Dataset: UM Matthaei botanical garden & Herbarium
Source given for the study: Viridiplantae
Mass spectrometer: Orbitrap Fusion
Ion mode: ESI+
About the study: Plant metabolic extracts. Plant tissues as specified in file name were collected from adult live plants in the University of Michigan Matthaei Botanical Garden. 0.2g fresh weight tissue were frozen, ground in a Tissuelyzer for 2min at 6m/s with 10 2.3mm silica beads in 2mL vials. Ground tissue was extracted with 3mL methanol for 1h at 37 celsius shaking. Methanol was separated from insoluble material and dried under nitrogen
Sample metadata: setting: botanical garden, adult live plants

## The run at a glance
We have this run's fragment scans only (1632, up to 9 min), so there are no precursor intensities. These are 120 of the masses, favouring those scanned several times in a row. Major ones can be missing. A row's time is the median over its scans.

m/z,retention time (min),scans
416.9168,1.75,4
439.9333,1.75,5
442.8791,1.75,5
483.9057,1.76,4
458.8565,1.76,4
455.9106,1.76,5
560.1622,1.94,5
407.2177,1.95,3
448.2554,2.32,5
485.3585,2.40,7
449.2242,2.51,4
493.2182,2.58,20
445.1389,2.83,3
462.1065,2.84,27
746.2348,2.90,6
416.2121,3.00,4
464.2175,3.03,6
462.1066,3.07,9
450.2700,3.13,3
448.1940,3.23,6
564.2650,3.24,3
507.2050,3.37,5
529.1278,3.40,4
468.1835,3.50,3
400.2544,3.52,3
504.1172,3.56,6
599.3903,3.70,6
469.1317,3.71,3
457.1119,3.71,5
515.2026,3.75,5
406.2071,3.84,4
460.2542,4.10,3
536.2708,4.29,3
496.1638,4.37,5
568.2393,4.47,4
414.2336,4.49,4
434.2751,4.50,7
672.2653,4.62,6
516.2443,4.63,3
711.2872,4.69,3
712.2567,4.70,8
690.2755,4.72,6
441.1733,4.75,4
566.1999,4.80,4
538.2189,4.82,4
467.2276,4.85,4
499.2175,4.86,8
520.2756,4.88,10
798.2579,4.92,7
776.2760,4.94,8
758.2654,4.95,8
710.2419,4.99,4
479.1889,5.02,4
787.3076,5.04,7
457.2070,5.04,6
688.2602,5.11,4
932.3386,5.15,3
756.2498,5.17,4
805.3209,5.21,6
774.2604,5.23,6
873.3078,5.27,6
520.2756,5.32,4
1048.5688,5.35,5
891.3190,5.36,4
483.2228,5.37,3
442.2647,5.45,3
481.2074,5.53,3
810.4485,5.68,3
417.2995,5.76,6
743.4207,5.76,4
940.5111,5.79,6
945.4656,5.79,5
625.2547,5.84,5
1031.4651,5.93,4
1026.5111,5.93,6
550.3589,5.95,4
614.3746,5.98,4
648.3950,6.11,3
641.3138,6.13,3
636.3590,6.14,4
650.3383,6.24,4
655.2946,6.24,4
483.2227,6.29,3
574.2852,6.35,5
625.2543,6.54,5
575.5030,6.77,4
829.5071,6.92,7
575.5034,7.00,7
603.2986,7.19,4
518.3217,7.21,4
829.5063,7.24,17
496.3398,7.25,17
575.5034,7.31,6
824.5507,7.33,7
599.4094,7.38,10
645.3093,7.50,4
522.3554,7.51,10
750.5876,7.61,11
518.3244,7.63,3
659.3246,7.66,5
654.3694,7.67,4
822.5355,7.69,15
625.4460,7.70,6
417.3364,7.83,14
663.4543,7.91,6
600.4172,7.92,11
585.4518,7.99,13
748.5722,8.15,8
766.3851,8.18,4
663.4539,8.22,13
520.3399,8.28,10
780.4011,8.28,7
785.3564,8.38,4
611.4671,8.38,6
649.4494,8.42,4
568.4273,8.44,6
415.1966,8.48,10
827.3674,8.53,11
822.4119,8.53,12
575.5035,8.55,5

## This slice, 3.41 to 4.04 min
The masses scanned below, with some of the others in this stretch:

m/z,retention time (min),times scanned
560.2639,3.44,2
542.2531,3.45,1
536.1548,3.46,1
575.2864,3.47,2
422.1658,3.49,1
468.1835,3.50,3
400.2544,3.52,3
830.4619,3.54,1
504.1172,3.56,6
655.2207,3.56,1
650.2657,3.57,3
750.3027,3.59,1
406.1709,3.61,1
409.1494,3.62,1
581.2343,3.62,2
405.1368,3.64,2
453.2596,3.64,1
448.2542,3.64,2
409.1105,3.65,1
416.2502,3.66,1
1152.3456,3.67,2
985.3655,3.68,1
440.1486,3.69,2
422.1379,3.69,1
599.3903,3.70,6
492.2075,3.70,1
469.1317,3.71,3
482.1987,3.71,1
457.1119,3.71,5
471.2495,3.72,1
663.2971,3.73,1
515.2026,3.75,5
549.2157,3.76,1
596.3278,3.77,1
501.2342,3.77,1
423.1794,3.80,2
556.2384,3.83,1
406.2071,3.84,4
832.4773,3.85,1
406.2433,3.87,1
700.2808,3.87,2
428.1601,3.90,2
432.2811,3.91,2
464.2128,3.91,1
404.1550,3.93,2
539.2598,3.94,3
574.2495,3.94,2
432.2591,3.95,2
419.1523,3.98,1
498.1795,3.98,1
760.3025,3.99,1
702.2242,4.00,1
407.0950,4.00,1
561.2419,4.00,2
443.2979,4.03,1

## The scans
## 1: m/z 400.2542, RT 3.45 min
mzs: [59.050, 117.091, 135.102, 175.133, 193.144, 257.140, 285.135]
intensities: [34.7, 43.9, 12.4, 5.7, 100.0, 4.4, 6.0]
By mass alone: 135.102 C6H15O3+, 117.091 C6H13O2+. No confident formula. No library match.

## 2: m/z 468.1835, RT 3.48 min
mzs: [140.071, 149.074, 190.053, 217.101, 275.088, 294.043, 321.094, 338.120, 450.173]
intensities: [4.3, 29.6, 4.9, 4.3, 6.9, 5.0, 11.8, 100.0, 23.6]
Likely formula C18H33N3O7S2 ([M+H]+, ion C18H34N3O7S2+). Class: Carboxylic acids and derivatives.
Assigned peaks: 450.173: C18H32N3O6S2+ (H2O lost); 338.120: C12H24N3O4S2+; 321.094: C12H21N2O4S2+; 294.043: C5H16N3O7S2+; 190.053: C7H12NO3S+; 149.074: C5H13N2OS+; 140.071: C7H10NO2+

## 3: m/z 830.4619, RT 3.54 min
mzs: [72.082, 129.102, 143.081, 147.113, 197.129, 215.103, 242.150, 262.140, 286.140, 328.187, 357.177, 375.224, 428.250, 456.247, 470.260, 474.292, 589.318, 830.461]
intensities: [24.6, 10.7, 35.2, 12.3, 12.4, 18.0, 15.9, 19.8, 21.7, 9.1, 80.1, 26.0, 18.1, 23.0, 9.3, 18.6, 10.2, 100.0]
By mass alone: 147.113 C6H15N2O2+, 143.081 C6H11N2O2+, 129.102 C6H13N2O+. No confident formula. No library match.

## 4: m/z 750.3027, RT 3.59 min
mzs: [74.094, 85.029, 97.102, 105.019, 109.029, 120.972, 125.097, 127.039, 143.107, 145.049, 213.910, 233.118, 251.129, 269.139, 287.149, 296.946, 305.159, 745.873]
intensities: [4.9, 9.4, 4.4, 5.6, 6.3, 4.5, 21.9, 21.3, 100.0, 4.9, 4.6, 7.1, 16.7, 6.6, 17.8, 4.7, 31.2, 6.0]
By mass alone: 143.107 C8H15O2+, 127.039 C6H7O3+, 125.097 C8H13O+, 109.029 C6H5O2+. No confident formula. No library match.

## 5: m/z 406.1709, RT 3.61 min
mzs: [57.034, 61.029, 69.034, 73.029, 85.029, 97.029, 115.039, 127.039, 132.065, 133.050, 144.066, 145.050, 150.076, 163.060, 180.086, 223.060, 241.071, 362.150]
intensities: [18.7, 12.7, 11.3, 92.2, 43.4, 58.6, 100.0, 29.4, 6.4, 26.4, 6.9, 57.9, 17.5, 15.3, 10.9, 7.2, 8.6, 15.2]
[M+NH4]+ of C17H24O10; a weak lead is OC1COC(OCC2OC(Oc3ccccc3)C(O)C(O)C2O)C(O)C1O or something close to it.
Assigned peaks: 241.071: C11H13O6+; 223.060: C11H11O5+; 180.086: C6H14NO5+; 163.060: C6H11O5+; 150.076: C5H12NO4+; 145.050: C6H9O4+; 133.050: C5H9O4+; 127.039: C6H7O3+; 115.039: C5H7O3+; 97.029: C5H5O2+; 85.029: C4H5O2+; 73.029: C3H5O2+; 69.034: C4H5O+; 61.029: C2H5O2+; 57.034: C3H5O+

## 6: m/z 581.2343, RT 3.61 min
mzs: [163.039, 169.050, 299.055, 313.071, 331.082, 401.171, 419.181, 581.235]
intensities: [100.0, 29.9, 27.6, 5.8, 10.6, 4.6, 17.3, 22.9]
Losses from the precursor: C6H10O5 to 419.181. By mass alone: 169.050 C8H9O4+. Formula candidates: C27H37N2O12+, score 0.45. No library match.

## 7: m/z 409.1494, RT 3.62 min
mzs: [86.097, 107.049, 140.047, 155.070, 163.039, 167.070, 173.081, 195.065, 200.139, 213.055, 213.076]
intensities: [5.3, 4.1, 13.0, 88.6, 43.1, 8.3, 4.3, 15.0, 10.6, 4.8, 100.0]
Best ion formula, uncertain: C20H25O9+.
Assigned peaks: 213.076: C10H13O5+; 213.055: C13H9O3+; 195.065: C10H11O4+; 173.081: C8H13O4+; 167.070: C9H11O3+; 163.039: C9H7O3+; 155.070: C8H11O3+; 140.047: C7H8O3+•; 107.049: C7H7O+

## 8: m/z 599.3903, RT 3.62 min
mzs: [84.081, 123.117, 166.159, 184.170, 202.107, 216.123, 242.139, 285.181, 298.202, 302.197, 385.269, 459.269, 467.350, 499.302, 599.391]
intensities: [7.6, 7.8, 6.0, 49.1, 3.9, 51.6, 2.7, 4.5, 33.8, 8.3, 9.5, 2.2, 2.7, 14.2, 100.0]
Formula candidates: C31H55N2O9+, score 0.60. Under C31H55N2O9+: fragments: 499.302 C25H43N2O8+, 467.350 C26H47N2O5+, 385.269 C20H37N2O5+, 302.197 C15H28NO5+, 298.202 C16H28NO4+, 285.181 C14H25N2O4+, 242.139 C12H20NO4+, 216.123 C10H18NO4+, 202.107 C9H16NO4+, 184.170 C11H22NO+, 166.159 C11H20N+, 123.117 C9H15+, 84.081 C5H10N+. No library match.

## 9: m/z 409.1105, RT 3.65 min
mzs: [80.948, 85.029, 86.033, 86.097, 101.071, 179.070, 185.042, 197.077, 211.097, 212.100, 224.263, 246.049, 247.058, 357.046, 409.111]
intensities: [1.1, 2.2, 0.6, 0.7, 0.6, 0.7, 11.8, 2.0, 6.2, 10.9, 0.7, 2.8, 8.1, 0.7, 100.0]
[M+Na]+ of C17H22O10; a weak lead is Sinapic acid O-glucoside, COc1cc(C=CC(=O)O)cc(OC)c1OC1OC(CO)C(O)C(O)C1O or something close to it. Class: Organooxygen compounds.
Assigned peaks: 409.111: C17H22NaO10+ (precursor); 247.058: C11H12NaO5+; 246.049: C11H11NaO5+•; 211.097: C11H15O4+; 185.042: C6H10NaO5+; 179.070: C10H11O3+; 85.029: C4H5O2+
Ranked candidates for C17H22O10 [M+Na]+: Sinapic acid O-glucoside, COc1cc(C=CC(=O)O)cc(OC)c1OC1OC(CO)C(O)C(O)C1O, p=41%; not listed, p=59%

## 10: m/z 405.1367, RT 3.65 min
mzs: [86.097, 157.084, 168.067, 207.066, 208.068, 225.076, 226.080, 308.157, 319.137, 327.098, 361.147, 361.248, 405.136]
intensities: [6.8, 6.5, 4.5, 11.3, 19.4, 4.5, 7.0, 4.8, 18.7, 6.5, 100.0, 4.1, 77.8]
Losses from the precursor: CO2 to 361.147, C3H2O3 to 319.137. No confident formula. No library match.

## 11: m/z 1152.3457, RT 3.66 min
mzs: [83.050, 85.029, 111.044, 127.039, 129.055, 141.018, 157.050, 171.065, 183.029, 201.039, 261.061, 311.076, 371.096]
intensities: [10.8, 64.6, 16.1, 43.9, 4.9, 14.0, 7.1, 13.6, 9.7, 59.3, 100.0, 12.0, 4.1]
By mass alone: 157.050 C7H9O4+, 141.018 C6H5O4+, 127.039 C6H7O3+, 111.044 C6H7O2+, 85.029 C4H5O2+, 83.050 C5H7O+. No confident formula. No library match.

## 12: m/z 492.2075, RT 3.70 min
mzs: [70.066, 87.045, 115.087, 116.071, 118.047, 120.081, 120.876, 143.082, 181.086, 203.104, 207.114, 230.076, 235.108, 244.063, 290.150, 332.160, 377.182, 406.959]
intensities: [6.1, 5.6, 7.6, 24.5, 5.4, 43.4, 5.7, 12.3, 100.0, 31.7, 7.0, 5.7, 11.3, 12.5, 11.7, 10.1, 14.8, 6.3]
Best ion formula, uncertain: C21H34NO12+.
Assigned peaks: 377.182: C17H29O9+; 181.086: C10H13O3+; 87.045: C4H7O2+

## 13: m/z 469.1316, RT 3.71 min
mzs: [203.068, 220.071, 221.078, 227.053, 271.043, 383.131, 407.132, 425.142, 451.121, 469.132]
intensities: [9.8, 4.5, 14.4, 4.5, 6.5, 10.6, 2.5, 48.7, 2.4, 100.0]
Likely formula C19H26O12 ([M+Na]+, ion C19H26NaO12+).
Assigned peaks: 469.132: C19H26NaO12+ (precursor); 451.121: C19H24NaO11+ (H2O lost); 425.142: C18H26NaO10+ (CO2 lost); 407.132: C18H24NaO9+ (CH2O3 lost); 383.131: C16H24NaO9+ (C3H2O3 lost); 271.043: C9H12NaO8+; 227.053: C8H12NaO6+; 221.078: C10H14NaO4+; 203.068: C10H12NaO3+

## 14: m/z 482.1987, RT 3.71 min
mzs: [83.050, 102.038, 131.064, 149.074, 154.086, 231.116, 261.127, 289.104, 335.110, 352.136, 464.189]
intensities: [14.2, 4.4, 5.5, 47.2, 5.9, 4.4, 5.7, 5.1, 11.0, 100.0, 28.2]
Likely formula C19H35N3O7S2 ([M+H]+, ion C19H36N3O7S2+). Class: Carboxylic acids and derivatives.
Assigned peaks: 464.189: C19H34N3O6S2+ (H2O lost); 352.136: C13H26N3O4S2+; 335.110: C13H23N2O4S2+; 261.127: C11H21N2O3S+; 231.116: C10H19N2O2S+; 154.086: C8H12NO2+; 149.074: C5H13N2OS+; 131.064: C5H11N2S+; 102.038: C4H8NS+; 83.050: C5H7O+

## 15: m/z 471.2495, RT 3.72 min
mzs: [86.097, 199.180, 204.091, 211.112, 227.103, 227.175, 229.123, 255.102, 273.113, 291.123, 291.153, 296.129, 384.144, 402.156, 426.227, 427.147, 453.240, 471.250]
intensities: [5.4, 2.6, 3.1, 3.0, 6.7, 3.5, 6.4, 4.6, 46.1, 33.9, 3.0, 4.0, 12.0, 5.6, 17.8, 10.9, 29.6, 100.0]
Best ion formula, uncertain: C26H35N2O6+.
Assigned peaks: 471.250: C26H35N2O6+ (precursor); 453.240: C26H33N2O5+ (H2O lost); 426.227: C25H32NO5+ (CH3NO lost); 384.144: C21H22NO6+ (C5H13N lost); 296.129: C18H18NO3+; 291.123: C16H19O5+; 273.113: C16H17O4+; 255.102: C16H15O3+; 229.123: C15H17O2+; 227.175: C12H23N2O2+; 227.103: C10H15N2O4+; 211.112: C15H15O+; 86.097: C5H12N+

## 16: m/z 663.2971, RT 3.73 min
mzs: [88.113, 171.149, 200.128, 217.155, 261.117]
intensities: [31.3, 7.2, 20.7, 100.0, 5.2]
By mass alone: 171.149 C9H19N2O+, 88.113 C5H14N+. No confident formula. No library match.

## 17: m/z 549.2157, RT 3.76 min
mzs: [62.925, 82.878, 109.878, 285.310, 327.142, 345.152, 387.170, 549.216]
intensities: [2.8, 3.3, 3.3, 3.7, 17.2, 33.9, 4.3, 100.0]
Best ion formula, uncertain: C22H38NaO14+.
Assigned peaks: 549.216: C22H38NaO14+ (precursor); 345.152: C14H26NaO8+; 327.142: C14H24NaO7+

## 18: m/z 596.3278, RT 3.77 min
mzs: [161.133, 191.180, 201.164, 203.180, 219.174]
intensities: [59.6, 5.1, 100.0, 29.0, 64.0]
Likely formula C27H46O13 ([M+NH4]+, ion C27H50NO13+).
Assigned peaks: 219.174: C15H23O+; 203.180: C15H23+; 201.164: C15H21+; 191.180: C14H23+; 161.133: C12H17+

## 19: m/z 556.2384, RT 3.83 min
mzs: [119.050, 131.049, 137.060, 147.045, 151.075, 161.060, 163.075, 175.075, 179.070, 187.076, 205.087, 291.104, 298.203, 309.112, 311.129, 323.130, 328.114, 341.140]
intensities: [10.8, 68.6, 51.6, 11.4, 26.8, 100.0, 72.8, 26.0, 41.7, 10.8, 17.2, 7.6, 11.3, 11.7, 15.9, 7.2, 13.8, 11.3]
Composition C26H38NO12+; not identified further.
Assigned peaks: 298.203: C16H28NO4+; 205.087: C12H13O3+; 187.076: C12H11O2+; 179.070: C10H11O3+; 175.075: C11H11O2+; 163.075: C10H11O2+; 161.060: C10H9O2+; 151.075: C9H11O2+; 147.045: C9H7O2+; 137.060: C8H9O2+; 131.049: C9H7O+; 119.050: C8H7O+

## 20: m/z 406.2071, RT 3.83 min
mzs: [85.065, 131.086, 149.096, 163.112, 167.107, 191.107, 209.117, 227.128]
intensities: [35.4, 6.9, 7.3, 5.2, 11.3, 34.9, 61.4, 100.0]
[M+NH4]+ of 12:4+3O fatty acyl hexoside (C18H28O9); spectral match. O=C(O)CC1CCC(=O)C1CC=CCCOC1OC(CO)C(O)C(O)C1O Isomers are not excluded. (Lipids and lipid-like molecules / Fatty Acyls).
Assigned peaks: 227.128: C12H19O4+; 209.117: C12H17O3+; 191.107: C12H15O2+; 167.107: C10H15O2+; 163.112: C11H15O+; 149.096: C10H13O+; 131.086: C10H11+; 85.065: C5H9O+

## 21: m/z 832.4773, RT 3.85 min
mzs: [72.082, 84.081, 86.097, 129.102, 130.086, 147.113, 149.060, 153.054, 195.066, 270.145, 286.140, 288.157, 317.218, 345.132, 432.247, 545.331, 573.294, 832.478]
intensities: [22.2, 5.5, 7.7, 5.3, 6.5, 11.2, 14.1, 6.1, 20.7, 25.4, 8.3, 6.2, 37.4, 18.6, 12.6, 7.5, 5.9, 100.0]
By mass alone: 147.113 C6H15N2O2+, 130.086 C6H12NO2+, 129.102 C6H13N2O+, 86.097 C5H12N+, 84.081 C5H10N+. Commonly read as 86.097 (leucine or isoleucine immonium), though other structures fit. No confident formula. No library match.

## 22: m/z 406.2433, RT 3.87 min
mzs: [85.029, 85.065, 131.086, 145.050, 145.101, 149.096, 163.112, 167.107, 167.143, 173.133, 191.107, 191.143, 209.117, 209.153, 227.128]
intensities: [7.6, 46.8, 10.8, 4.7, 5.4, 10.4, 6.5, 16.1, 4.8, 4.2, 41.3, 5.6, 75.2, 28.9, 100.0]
Likely formula C19H32O8 ([M+NH4]+, ion C19H36NO8+).
Assigned peaks: 227.128: C12H19O4+; 209.153: C13H21O2+; 209.117: C12H17O3+; 191.143: C13H19O+; 191.107: C12H15O2+; 173.133: C13H17+; 167.143: C11H19O+; 167.107: C10H15O2+; 163.112: C11H15O+; 149.096: C10H13O+; 145.101: C11H13+; 145.050: C6H9O4+; 131.086: C10H11+; 85.065: C5H9O+; 85.029: C4H5O2+

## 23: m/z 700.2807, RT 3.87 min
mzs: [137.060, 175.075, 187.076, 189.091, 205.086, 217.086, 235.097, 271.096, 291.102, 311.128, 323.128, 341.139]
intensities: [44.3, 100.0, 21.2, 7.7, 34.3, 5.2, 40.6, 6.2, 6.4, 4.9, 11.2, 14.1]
[M+NH4]+ of Pinoresinol diglucoside (C32H42O16); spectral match. COc1cc(C2OCC3C(c4ccc(OC5OC(CO)C(O)C(O)C5O)c(OC)c4)OCC23)ccc1OC1OC(CO)C(O)C(O)C1O Stereochemistry is not determined.
Assigned peaks: 341.139: C20H21O5+; 323.128: C20H19O4+; 311.128: C19H19O4+; 291.102: C19H15O3+; 271.096: C16H15O4+; 235.097: C13H15O4+; 217.086: C13H13O3+; 205.086: C12H13O3+; 189.091: C12H13O2+; 187.076: C12H11O2+; 175.075: C11H11O2+; 137.060: C8H9O2+

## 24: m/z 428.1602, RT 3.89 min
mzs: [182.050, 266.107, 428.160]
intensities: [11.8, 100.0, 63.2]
Likely formula C17H25N5O6S ([M+H]+, ion C17H26N5O6S+).
Assigned peaks: 428.160: C17H26N5O6S+ (precursor); 266.107: C11H16N5OS+; 182.050: C6H8N5S+
Ranked candidates for C17H25N5O6S [M+H]+: CSc1nc(NCC=C(C)COC2OC(CO)C(O)C(O)C2O)c2[nH]cnc2n1 (in silico), p=11%; not listed, p=89%

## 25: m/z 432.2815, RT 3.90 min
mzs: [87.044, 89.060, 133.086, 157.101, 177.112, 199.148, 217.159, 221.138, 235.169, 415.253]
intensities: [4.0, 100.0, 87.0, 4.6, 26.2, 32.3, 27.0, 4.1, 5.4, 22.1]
[M+NH4]+ of C18H38O10, probably Nonaethylene glycol, OCCOCCOCCOCCOCCOCCOCCOCCOCCO.
Assigned peaks: 415.253: C18H39O10+ (NH3 lost); 235.169: C15H23O2+; 217.159: C15H21O+; 199.148: C15H19+; 177.112: C8H17O4+ (*CCOCCOCCOCCO); 157.101: C12H13+; 133.086: C6H13O3+ (*CCOCCOCCO); 89.060: C4H9O2+ (*CCOCCO); 87.044: C4H7O2+
Ranked candidates for C18H38O10 [M+NH4]+: Nonaethylene glycol, OCCOCCOCCOCCOCCOCCOCCOCCOCCO, p=85%; not listed, p=15%

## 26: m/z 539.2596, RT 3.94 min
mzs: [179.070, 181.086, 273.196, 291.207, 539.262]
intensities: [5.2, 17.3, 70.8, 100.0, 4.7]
Best ion formula, uncertain: C26H39N2O10+. This ion alone may not settle the call.
Assigned peaks: 539.262: C26H39N2O10+ (precursor); 291.207: C17H27N2O2+; 273.196: C17H25N2O+; 181.086: C10H13O3+; 179.070: C10H11O3+

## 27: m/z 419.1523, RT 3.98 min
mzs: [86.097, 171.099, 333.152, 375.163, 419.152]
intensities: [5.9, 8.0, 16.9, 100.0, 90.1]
Likely formula C16H28O11 ([M+Na]+, ion C16H28NaO11+).
Assigned peaks: 419.152: C16H28NaO11+ (precursor); 375.163: C15H28NaO9+ (CO2 lost); 333.152: C13H26NaO8+ (C3H2O3 lost); 171.099: C7H16NaO3+

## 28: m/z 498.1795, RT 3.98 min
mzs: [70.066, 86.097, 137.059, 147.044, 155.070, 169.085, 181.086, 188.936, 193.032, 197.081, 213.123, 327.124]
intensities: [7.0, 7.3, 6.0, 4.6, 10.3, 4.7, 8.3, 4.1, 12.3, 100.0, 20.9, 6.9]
Best ion formula, uncertain: C23H32NO9S+. This ion alone may not settle the call.
Assigned peaks: 327.124: C19H19O5+; 197.081: C10H13O4+; 193.032: C10H9O2S+; 181.086: C10H13O3+; 169.085: C9H13O3+; 155.070: C8H11O3+; 147.044: C9H7O2+; 137.059: C8H9O2+; 86.097: C5H12N+; 70.066: C4H8N+

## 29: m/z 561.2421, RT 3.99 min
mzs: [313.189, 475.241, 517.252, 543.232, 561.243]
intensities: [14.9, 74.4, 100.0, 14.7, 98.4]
Losses from the precursor: H2O to 543.232, CO2 to 517.252, C3H2O3 to 475.241. Formula candidates: C32H37N2O5S+, score 0.82. Top candidate: [M+H]+ of C32H36N2O5S. Under C32H37N2O5S+: assigned product ions: 543.232 C32H35N2O4S+, 517.252 C31H37N2O3S+, 475.241 C29H35N2O2S+. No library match.

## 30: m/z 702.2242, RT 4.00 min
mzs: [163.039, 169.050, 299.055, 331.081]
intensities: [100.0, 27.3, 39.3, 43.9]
Best ion formula, uncertain: C30H40NO18+.
Assigned peaks: 331.081: C17H15O7+; 299.055: C16H11O6+; 169.050: C8H9O4+; 163.039: C9H7O3+

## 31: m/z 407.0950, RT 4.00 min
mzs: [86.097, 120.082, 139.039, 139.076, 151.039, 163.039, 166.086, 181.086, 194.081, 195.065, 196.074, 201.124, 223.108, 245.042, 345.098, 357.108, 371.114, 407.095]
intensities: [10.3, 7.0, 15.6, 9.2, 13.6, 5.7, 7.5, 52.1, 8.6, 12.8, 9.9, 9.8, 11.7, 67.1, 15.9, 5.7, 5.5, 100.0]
Losses from the precursor: C6H10O5 to 245.042. By mass alone: 139.076 C8H11O2+, 139.039 C7H7O3+, 86.097 C5H12N+. Commonly read as 86.097 (leucine or isoleucine immonium), though other structures fit. No confident formula. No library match.

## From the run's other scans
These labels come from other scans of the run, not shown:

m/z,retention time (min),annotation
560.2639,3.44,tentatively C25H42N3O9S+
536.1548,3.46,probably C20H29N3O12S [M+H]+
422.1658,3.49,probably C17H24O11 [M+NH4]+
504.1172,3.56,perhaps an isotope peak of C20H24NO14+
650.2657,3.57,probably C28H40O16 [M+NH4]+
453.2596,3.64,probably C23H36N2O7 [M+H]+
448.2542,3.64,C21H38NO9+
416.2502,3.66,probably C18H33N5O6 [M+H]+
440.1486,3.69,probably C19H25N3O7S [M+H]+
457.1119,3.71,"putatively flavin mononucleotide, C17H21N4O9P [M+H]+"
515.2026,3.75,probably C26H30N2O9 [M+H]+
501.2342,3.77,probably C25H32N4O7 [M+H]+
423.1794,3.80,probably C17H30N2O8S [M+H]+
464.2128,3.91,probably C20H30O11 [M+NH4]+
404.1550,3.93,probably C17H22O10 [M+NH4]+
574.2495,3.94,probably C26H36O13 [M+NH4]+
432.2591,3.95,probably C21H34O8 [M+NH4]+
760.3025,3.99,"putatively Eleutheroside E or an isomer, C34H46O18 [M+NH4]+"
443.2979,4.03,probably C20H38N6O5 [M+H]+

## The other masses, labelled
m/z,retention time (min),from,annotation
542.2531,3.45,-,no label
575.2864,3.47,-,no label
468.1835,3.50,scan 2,probably C18H33N3O7S2 [M+H]+
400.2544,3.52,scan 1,no label
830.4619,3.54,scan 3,no label
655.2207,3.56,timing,probably [M+Na]+ of the molecule that gives 650.2657 (C28H40O16)
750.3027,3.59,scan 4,no label
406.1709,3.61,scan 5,"tentatively OC1COC(OCC2OC(Oc3ccccc3)C(O)C(O)C2O)C(O)C1O or an isomer, C17H24O10 [M+NH4]+"
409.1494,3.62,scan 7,tentatively C20H25O9+
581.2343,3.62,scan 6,no label
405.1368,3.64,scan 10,no label
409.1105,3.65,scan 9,"tentatively Sinapic acid O-glucoside or an isomer, C17H22O10 [M+Na]+"
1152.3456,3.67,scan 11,no label
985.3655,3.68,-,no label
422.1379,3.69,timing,probably [M+H-H2O]+ of the molecule that gives 440.1486 (C19H25N3O7S)
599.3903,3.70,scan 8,no label
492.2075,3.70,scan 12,tentatively C21H34NO12+
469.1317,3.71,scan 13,probably C19H26O12 [M+Na]+
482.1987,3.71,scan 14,probably C19H35N3O7S2 [M+H]+
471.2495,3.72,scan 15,tentatively C26H35N2O6+
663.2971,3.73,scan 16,no label
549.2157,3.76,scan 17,tentatively C22H38NaO14+
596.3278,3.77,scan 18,probably C27H46O13 [M+NH4]+
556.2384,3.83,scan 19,C26H38NO12+
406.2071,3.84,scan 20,"putatively 12:4+3O fatty acyl hexoside or an isomer, C18H28O9 [M+NH4]+"
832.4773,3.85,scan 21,no label
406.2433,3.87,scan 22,probably C19H32O8 [M+NH4]+
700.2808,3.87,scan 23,"putatively Pinoresinol diglucoside or an isomer, C32H42O16 [M+NH4]+"
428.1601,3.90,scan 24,probably C17H25N5O6S [M+H]+
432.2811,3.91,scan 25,"likely Nonaethylene glycol, C18H38O10 [M+NH4]+, usually a lab contaminant"
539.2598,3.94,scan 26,tentatively C26H39N2O10+
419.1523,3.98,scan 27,probably C16H28O11 [M+Na]+
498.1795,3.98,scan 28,tentatively C23H32NO9S+
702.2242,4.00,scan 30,tentatively C30H40NO18+
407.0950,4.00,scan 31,no label
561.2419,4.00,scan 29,no label

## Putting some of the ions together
- At 3.57 min, 2 masses probably come from one molecule, C28H40O16: 650.2657 [M+NH4]+ and 655.2207 [M+Na]+.
- At 3.69 min, 2 masses probably come from one molecule, C19H25N3O7S: 440.1486 [M+H]+ and 422.1379 [M+H-H2O]+.